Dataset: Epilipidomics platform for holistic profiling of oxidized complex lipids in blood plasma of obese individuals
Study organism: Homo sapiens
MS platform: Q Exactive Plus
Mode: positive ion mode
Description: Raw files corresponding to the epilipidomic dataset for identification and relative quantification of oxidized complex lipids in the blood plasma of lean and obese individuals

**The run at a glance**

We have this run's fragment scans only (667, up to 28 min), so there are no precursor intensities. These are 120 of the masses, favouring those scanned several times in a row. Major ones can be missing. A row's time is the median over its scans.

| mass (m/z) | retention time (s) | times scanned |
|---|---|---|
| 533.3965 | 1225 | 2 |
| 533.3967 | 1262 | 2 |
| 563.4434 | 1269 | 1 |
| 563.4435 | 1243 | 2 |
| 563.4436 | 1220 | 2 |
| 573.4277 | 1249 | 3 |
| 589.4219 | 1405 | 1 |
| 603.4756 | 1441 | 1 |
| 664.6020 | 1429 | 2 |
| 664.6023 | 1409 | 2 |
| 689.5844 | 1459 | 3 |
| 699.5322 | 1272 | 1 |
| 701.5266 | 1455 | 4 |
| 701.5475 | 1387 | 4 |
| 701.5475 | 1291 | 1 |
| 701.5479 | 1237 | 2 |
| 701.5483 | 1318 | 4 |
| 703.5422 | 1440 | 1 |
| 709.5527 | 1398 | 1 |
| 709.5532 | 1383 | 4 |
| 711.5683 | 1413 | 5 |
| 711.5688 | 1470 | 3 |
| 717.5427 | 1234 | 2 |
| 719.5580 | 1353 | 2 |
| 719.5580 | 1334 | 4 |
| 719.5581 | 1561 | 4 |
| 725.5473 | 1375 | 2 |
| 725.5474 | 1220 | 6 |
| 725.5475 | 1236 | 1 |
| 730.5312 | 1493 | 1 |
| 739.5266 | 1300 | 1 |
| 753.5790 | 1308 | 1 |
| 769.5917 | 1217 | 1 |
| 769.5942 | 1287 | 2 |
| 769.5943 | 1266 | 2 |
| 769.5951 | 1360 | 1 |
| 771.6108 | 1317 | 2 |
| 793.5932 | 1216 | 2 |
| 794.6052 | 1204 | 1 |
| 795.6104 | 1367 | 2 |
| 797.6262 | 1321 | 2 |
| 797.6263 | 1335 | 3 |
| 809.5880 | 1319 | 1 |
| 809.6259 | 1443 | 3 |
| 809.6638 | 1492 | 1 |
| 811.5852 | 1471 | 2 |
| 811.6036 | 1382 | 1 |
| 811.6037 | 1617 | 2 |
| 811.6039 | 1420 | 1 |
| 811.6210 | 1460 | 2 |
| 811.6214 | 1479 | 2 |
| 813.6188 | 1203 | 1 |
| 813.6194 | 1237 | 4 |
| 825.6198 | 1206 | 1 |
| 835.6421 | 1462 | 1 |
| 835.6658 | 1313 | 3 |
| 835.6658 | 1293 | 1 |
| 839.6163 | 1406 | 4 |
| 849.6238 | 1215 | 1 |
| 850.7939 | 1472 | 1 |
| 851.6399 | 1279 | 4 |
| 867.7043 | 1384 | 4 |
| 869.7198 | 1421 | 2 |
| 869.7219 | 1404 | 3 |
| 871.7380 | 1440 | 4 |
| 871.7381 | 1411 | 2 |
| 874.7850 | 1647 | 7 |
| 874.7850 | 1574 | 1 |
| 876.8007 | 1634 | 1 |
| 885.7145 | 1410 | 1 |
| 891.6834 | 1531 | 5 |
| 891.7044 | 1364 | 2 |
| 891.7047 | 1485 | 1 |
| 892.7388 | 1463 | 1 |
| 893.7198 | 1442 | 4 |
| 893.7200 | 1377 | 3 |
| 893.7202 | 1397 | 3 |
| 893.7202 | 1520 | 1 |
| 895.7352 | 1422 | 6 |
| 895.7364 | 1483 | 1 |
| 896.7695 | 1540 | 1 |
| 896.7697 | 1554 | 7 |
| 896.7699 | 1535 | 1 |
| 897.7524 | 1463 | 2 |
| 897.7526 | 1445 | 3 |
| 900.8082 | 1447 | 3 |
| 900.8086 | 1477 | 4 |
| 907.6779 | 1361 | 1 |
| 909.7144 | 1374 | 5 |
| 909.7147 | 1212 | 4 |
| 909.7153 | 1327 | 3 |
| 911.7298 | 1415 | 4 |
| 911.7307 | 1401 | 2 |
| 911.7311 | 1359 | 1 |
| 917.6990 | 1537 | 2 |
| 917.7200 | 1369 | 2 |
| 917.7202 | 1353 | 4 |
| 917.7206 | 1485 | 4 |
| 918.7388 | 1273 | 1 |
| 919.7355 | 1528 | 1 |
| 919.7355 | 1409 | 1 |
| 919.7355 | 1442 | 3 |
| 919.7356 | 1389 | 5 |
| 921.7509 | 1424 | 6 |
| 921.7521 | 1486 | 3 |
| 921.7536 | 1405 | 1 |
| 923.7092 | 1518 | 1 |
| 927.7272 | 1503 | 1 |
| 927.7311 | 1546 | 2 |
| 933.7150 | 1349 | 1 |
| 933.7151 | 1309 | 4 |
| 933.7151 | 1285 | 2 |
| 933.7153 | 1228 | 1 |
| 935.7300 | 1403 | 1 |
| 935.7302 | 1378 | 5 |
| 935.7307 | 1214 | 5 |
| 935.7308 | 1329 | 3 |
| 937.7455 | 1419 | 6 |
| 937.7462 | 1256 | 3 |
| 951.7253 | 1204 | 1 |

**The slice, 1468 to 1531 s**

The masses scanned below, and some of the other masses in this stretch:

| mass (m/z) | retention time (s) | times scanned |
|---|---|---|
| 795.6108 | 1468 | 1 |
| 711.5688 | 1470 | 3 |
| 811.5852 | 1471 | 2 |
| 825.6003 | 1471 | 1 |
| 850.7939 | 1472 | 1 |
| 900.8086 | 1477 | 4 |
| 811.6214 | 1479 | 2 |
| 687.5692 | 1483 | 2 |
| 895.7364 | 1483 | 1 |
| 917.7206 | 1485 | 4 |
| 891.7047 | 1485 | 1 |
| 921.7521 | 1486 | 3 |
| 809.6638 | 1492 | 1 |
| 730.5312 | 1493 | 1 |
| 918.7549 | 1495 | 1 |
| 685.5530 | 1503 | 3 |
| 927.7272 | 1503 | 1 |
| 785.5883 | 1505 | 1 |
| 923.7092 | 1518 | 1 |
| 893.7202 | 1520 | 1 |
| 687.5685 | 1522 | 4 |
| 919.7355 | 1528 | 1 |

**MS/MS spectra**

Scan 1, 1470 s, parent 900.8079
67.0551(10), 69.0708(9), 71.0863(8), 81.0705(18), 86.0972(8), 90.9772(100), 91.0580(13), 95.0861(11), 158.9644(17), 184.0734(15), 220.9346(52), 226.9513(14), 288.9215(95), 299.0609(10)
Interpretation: Low-mass fragments fit 95.0861 C7H11+, 86.0972 C5H12N+, 81.0705 C6H9+, 71.0863 C5H11+, 69.0708 C5H9+, 67.0551 C5H7+.

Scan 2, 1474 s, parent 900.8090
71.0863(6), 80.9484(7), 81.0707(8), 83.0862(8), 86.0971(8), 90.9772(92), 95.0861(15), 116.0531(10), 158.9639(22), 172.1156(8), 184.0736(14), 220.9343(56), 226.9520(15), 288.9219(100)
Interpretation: Low-mass fragments fit 95.0861 C7H11+, 86.0971 C5H12N+, 83.0862 C6H11+, 81.0707 C6H9+, 71.0863 C5H11+.

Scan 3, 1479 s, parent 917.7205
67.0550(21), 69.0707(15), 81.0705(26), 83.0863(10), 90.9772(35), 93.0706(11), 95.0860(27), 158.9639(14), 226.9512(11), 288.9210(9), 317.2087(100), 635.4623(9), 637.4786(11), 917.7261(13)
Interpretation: Low-mass fragments fit 95.0860 C7H11+, 93.0706 C7H9+, 83.0863 C6H11+, 81.0705 C6H9+, 69.0707 C5H9+, 67.0550 C5H7+.

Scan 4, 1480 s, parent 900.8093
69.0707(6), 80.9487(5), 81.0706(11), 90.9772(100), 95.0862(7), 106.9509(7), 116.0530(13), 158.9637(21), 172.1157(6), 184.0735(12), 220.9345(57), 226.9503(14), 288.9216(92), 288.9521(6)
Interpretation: Low-mass fragments fit 95.0862 C7H11+, 81.0706 C6H9+, 69.0707 C5H9+.

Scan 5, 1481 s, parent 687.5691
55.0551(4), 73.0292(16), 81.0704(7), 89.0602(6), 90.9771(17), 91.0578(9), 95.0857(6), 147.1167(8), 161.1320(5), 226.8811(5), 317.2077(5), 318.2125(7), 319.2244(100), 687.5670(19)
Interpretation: Composition C45H76NaO3+; not identified further.

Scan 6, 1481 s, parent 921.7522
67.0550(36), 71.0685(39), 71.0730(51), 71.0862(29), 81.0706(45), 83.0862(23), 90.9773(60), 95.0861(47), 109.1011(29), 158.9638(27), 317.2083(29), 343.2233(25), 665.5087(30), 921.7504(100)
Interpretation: Low-mass fragments fit 109.1011 C8H13+, 95.0861 C7H11+, 83.0862 C6H11+, 81.0706 C6H9+, 71.0862 C5H11+, 67.0550 C5H7+.

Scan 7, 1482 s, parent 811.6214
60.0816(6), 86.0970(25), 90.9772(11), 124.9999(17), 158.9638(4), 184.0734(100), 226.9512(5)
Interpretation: Low-mass fragments fit 86.0970 C5H12N+, 60.0816 C3H10N+.

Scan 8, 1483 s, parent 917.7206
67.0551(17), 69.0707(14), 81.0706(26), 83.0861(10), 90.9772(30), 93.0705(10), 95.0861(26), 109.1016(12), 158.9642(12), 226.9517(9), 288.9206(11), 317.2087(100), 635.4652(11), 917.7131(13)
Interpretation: Low-mass fragments fit 109.1016 C8H13+, 95.0861 C7H11+, 93.0705 C7H9+, 83.0861 C6H11+, 81.0706 C6H9+, 69.0707 C5H9+, 67.0551 C5H7+.

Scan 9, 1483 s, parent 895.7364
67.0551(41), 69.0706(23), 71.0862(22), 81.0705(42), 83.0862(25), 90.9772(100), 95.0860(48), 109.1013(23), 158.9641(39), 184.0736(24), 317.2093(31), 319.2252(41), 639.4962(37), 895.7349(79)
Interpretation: Best ion formula, uncertain: C55H100NaO7+.
Peak formulas, by exact mass:
  m/z 895.7349 precursor
  m/z 639.4962 C39H68NaO5+
  m/z 319.2252 C18H32NaO3+
  m/z 317.2093 C18H30NaO3+
  m/z 109.1013 C8H13+
  m/z 95.0860 C7H11+
  m/z 83.0862 C6H11+
  m/z 81.0705 C6H9+
  m/z 71.0862 C5H11+
  m/z 69.0706 C5H9+
  m/z 67.0551 C5H7+

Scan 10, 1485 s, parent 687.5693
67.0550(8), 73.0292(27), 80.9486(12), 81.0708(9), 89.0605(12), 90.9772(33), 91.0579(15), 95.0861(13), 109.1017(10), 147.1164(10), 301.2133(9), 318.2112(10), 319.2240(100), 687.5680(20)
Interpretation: Composition C45H76NaO3+; not identified further.

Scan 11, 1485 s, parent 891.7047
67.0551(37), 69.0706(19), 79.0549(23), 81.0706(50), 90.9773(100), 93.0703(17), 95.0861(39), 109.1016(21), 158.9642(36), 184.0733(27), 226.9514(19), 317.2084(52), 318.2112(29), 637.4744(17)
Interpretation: Low-mass fragments fit 109.1016 C8H13+, 95.0861 C7H11+, 93.0703 C7H9+, 81.0706 C6H9+, 79.0549 C6H7+, 69.0706 C5H9+, 67.0551 C5H7+.

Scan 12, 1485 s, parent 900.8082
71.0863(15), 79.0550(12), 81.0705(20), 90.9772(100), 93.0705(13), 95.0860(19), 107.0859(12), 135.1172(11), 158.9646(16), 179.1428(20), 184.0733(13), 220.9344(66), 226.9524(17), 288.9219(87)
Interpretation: Low-mass fragments fit 107.0859 C8H11+, 95.0860 C7H11+, 93.0705 C7H9+, 81.0705 C6H9+, 79.0550 C6H7+, 71.0863 C5H11+.

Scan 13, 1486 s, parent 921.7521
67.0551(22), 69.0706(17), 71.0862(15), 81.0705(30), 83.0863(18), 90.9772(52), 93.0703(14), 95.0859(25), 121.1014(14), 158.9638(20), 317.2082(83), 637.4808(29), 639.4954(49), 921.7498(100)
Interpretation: Low-mass fragments fit 95.0859 C7H11+, 93.0703 C7H9+, 83.0863 C6H11+, 81.0705 C6H9+, 71.0862 C5H11+, 69.0706 C5H9+, 67.0551 C5H7+.

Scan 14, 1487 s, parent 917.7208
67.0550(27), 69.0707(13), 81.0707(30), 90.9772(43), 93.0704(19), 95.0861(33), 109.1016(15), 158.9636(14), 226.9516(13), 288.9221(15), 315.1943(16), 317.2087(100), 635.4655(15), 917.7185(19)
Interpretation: Low-mass fragments fit 109.1016 C8H13+, 95.0861 C7H11+, 93.0704 C7H9+, 81.0707 C6H9+, 69.0707 C5H9+, 67.0550 C5H7+.

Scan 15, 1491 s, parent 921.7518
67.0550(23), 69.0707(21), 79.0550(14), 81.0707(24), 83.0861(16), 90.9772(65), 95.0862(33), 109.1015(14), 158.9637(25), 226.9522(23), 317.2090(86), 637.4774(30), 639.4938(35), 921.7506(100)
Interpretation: Low-mass fragments fit 109.1015 C8H13+, 95.0862 C7H11+, 83.0861 C6H11+, 81.0707 C6H9+, 79.0550 C6H7+, 69.0707 C5H9+, 67.0550 C5H7+.

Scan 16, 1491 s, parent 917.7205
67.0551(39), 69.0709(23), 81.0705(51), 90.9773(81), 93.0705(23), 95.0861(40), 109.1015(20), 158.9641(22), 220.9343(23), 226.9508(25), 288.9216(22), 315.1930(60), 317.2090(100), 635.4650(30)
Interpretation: Low-mass fragments fit 109.1015 C8H13+, 95.0861 C7H11+, 93.0705 C7H9+, 81.0705 C6H9+, 67.0551 C5H7+.

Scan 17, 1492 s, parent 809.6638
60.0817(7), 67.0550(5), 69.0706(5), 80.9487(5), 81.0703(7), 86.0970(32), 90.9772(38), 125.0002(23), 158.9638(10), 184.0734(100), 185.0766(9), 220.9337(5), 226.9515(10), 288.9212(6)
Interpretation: Low-mass fragments fit 86.0970 C5H12N+, 81.0703 C6H9+, 69.0706 C5H9+.

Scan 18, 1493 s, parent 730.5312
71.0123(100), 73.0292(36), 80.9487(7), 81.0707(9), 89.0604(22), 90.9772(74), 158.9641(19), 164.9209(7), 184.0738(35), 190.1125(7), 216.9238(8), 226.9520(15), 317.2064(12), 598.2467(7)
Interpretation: Low-mass fragments fit 89.0604 C4H9O2+, 81.0707 C6H9+, 73.0292 C3H5O2+. Often a marker: 89.0604 (polyethylene glycol unit); isomers are possible.

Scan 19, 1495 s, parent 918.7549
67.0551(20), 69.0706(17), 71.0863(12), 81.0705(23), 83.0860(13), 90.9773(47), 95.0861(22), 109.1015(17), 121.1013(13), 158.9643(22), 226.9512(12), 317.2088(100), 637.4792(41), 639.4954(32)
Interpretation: Best ion formula, uncertain: C59H100NO6+.

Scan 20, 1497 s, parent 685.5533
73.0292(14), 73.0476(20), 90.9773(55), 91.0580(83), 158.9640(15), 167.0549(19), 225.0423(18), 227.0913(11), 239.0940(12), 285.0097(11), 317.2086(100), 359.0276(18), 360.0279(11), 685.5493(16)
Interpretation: C45H74NaO3+; most likely C45H74O3 as [M+Na]+. No structure assigned.

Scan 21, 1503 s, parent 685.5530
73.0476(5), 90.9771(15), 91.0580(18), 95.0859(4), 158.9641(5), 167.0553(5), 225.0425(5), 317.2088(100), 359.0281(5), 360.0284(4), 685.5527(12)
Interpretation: C45H74NaO3+; most likely C45H74O3 as [M+Na]+. No structure assigned.

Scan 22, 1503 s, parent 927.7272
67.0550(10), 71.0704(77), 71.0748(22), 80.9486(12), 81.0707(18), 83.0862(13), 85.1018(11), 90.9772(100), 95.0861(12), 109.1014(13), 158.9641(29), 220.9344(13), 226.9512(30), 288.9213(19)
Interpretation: Low-mass fragments fit 109.1014 C8H13+, 95.0861 C7H11+, 85.1018 C6H13+, 83.0862 C6H11+, 81.0707 C6H9+, 67.0550 C5H7+.

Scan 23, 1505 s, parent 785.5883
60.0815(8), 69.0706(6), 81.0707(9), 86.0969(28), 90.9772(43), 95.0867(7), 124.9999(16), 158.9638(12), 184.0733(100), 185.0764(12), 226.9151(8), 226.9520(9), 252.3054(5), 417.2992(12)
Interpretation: Low-mass fragments fit 86.0969 C5H12N+, 81.0707 C6H9+, 69.0706 C5H9+, 60.0815 C3H10N+.

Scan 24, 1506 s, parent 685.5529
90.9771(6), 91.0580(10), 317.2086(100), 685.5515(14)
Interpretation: Best ion formula, uncertain: C45H74NaO3+.

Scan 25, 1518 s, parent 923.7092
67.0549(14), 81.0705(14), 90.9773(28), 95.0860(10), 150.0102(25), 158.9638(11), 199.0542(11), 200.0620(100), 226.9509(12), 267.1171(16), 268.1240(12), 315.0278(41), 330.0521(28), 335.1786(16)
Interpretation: Low-mass fragments fit 95.0860 C7H11+, 81.0705 C6H9+, 67.0549 C5H7+.

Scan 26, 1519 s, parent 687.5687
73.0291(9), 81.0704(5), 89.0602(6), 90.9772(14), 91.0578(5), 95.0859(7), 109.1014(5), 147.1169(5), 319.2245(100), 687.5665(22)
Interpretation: Composition C45H76NaO3+; not identified further.

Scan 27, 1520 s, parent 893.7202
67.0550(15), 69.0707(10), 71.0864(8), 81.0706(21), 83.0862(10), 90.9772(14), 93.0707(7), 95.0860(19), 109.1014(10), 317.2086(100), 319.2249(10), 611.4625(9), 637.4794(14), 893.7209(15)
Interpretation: Composition C55H98NaO7+; not identified further.

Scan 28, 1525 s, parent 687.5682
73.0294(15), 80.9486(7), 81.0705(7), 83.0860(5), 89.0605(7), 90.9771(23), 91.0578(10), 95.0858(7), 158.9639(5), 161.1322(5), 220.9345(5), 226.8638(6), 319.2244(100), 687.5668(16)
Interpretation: Composition C45H76NaO3+; not identified further.

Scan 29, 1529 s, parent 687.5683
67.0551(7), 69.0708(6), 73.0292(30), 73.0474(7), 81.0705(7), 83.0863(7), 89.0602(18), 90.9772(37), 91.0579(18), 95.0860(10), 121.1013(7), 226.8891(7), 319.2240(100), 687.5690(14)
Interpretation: Composition C45H76NaO3+; not identified further.

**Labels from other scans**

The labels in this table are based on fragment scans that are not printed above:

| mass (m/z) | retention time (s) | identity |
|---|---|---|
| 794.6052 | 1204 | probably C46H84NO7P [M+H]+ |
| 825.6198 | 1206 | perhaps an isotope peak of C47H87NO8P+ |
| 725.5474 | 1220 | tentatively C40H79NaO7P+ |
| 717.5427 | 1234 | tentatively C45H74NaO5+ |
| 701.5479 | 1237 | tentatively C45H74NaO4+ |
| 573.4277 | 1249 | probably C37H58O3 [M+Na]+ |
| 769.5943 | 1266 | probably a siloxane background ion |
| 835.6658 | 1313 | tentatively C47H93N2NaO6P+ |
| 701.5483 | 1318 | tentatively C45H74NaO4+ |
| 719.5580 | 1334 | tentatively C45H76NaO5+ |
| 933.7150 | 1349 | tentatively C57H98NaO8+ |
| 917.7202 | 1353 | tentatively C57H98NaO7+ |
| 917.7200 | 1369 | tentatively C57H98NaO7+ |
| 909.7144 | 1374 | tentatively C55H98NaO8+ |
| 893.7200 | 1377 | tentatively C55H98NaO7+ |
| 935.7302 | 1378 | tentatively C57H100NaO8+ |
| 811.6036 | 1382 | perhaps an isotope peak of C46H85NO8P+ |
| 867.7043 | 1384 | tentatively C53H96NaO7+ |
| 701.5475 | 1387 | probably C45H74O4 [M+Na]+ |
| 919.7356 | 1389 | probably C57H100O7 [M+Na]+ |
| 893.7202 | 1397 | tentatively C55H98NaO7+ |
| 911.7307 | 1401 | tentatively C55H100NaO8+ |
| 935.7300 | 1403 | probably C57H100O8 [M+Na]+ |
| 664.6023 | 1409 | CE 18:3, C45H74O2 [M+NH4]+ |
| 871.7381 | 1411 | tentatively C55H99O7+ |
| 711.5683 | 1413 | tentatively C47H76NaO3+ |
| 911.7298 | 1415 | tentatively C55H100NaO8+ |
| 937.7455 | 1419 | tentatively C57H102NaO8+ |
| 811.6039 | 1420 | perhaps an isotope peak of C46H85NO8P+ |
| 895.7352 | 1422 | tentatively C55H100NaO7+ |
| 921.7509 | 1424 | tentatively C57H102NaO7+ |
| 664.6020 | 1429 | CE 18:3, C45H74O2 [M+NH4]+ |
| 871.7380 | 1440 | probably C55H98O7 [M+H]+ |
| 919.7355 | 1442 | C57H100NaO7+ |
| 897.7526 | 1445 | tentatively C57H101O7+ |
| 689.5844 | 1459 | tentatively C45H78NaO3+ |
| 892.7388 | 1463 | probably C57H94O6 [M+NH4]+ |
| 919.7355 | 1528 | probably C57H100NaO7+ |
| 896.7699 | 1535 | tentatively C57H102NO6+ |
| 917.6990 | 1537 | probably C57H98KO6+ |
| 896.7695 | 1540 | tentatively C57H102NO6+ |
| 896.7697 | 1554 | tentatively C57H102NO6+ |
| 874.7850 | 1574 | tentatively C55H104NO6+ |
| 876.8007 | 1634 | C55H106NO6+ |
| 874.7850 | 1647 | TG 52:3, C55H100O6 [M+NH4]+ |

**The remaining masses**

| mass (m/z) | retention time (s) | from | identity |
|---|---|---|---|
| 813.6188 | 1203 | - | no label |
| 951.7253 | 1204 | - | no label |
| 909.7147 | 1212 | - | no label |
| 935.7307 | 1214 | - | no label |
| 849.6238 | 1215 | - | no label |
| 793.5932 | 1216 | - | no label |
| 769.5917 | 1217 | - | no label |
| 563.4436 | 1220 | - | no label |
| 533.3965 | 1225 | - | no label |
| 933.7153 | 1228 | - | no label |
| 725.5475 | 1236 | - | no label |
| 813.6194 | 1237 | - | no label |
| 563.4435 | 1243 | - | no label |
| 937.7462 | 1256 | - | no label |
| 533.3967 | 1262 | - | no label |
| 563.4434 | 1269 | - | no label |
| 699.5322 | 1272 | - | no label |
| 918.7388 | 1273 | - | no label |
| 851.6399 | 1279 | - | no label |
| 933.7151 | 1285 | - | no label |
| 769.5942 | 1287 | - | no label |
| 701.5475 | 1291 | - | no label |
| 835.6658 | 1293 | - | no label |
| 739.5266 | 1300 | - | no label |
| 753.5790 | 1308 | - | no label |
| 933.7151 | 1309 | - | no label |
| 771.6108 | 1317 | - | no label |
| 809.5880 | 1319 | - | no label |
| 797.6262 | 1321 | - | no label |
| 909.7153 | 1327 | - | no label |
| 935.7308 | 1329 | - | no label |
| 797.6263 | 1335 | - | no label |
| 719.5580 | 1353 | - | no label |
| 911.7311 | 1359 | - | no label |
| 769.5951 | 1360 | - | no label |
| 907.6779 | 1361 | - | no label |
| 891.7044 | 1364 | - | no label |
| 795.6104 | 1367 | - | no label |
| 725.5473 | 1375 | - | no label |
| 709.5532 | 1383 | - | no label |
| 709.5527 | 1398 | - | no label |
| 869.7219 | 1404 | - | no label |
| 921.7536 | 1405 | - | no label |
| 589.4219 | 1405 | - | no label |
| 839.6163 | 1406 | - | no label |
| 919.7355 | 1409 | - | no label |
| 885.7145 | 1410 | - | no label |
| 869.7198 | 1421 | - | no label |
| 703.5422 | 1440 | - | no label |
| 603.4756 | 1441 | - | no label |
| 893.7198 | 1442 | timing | probably [M+Na]+ of the molecule that gives 871.7380 (C55H98O7) |
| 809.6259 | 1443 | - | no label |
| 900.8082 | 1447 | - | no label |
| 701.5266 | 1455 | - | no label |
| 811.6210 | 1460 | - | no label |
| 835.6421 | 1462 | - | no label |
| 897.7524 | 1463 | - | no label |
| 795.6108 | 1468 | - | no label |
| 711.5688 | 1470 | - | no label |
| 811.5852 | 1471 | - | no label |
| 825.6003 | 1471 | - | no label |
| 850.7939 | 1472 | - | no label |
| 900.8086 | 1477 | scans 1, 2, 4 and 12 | no label |
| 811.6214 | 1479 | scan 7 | no label |
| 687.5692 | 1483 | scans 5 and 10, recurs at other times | probably C45H76NaO3+ (perhaps background, or a peak's tail) |
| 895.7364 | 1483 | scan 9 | tentatively C55H100NaO7+ |
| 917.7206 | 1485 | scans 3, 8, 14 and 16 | no label |
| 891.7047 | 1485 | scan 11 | no label |
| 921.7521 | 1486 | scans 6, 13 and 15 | no label |
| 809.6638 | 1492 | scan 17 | no label |
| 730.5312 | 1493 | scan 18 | no label |
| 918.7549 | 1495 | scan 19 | tentatively C59H100NO6+ |
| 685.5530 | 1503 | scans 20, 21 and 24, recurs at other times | probably C45H74O3 [M+Na]+ (perhaps background, or a peak's tail) |
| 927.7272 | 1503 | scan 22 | no label |
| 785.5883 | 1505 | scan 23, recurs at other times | no label (perhaps background, or a peak's tail) |
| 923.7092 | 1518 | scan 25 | no label |
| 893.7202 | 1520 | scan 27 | probably C55H98NaO7+ |
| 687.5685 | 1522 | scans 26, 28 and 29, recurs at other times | probably C45H76NaO3+ (perhaps background, or a peak's tail) |
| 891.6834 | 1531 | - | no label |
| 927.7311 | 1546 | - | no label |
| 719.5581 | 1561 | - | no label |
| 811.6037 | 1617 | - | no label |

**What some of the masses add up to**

- At 1440 s, 2 masses probably come from one molecule, C55H98O7: 871.7380 [M+H]+ and 893.7198 [M+Na]+.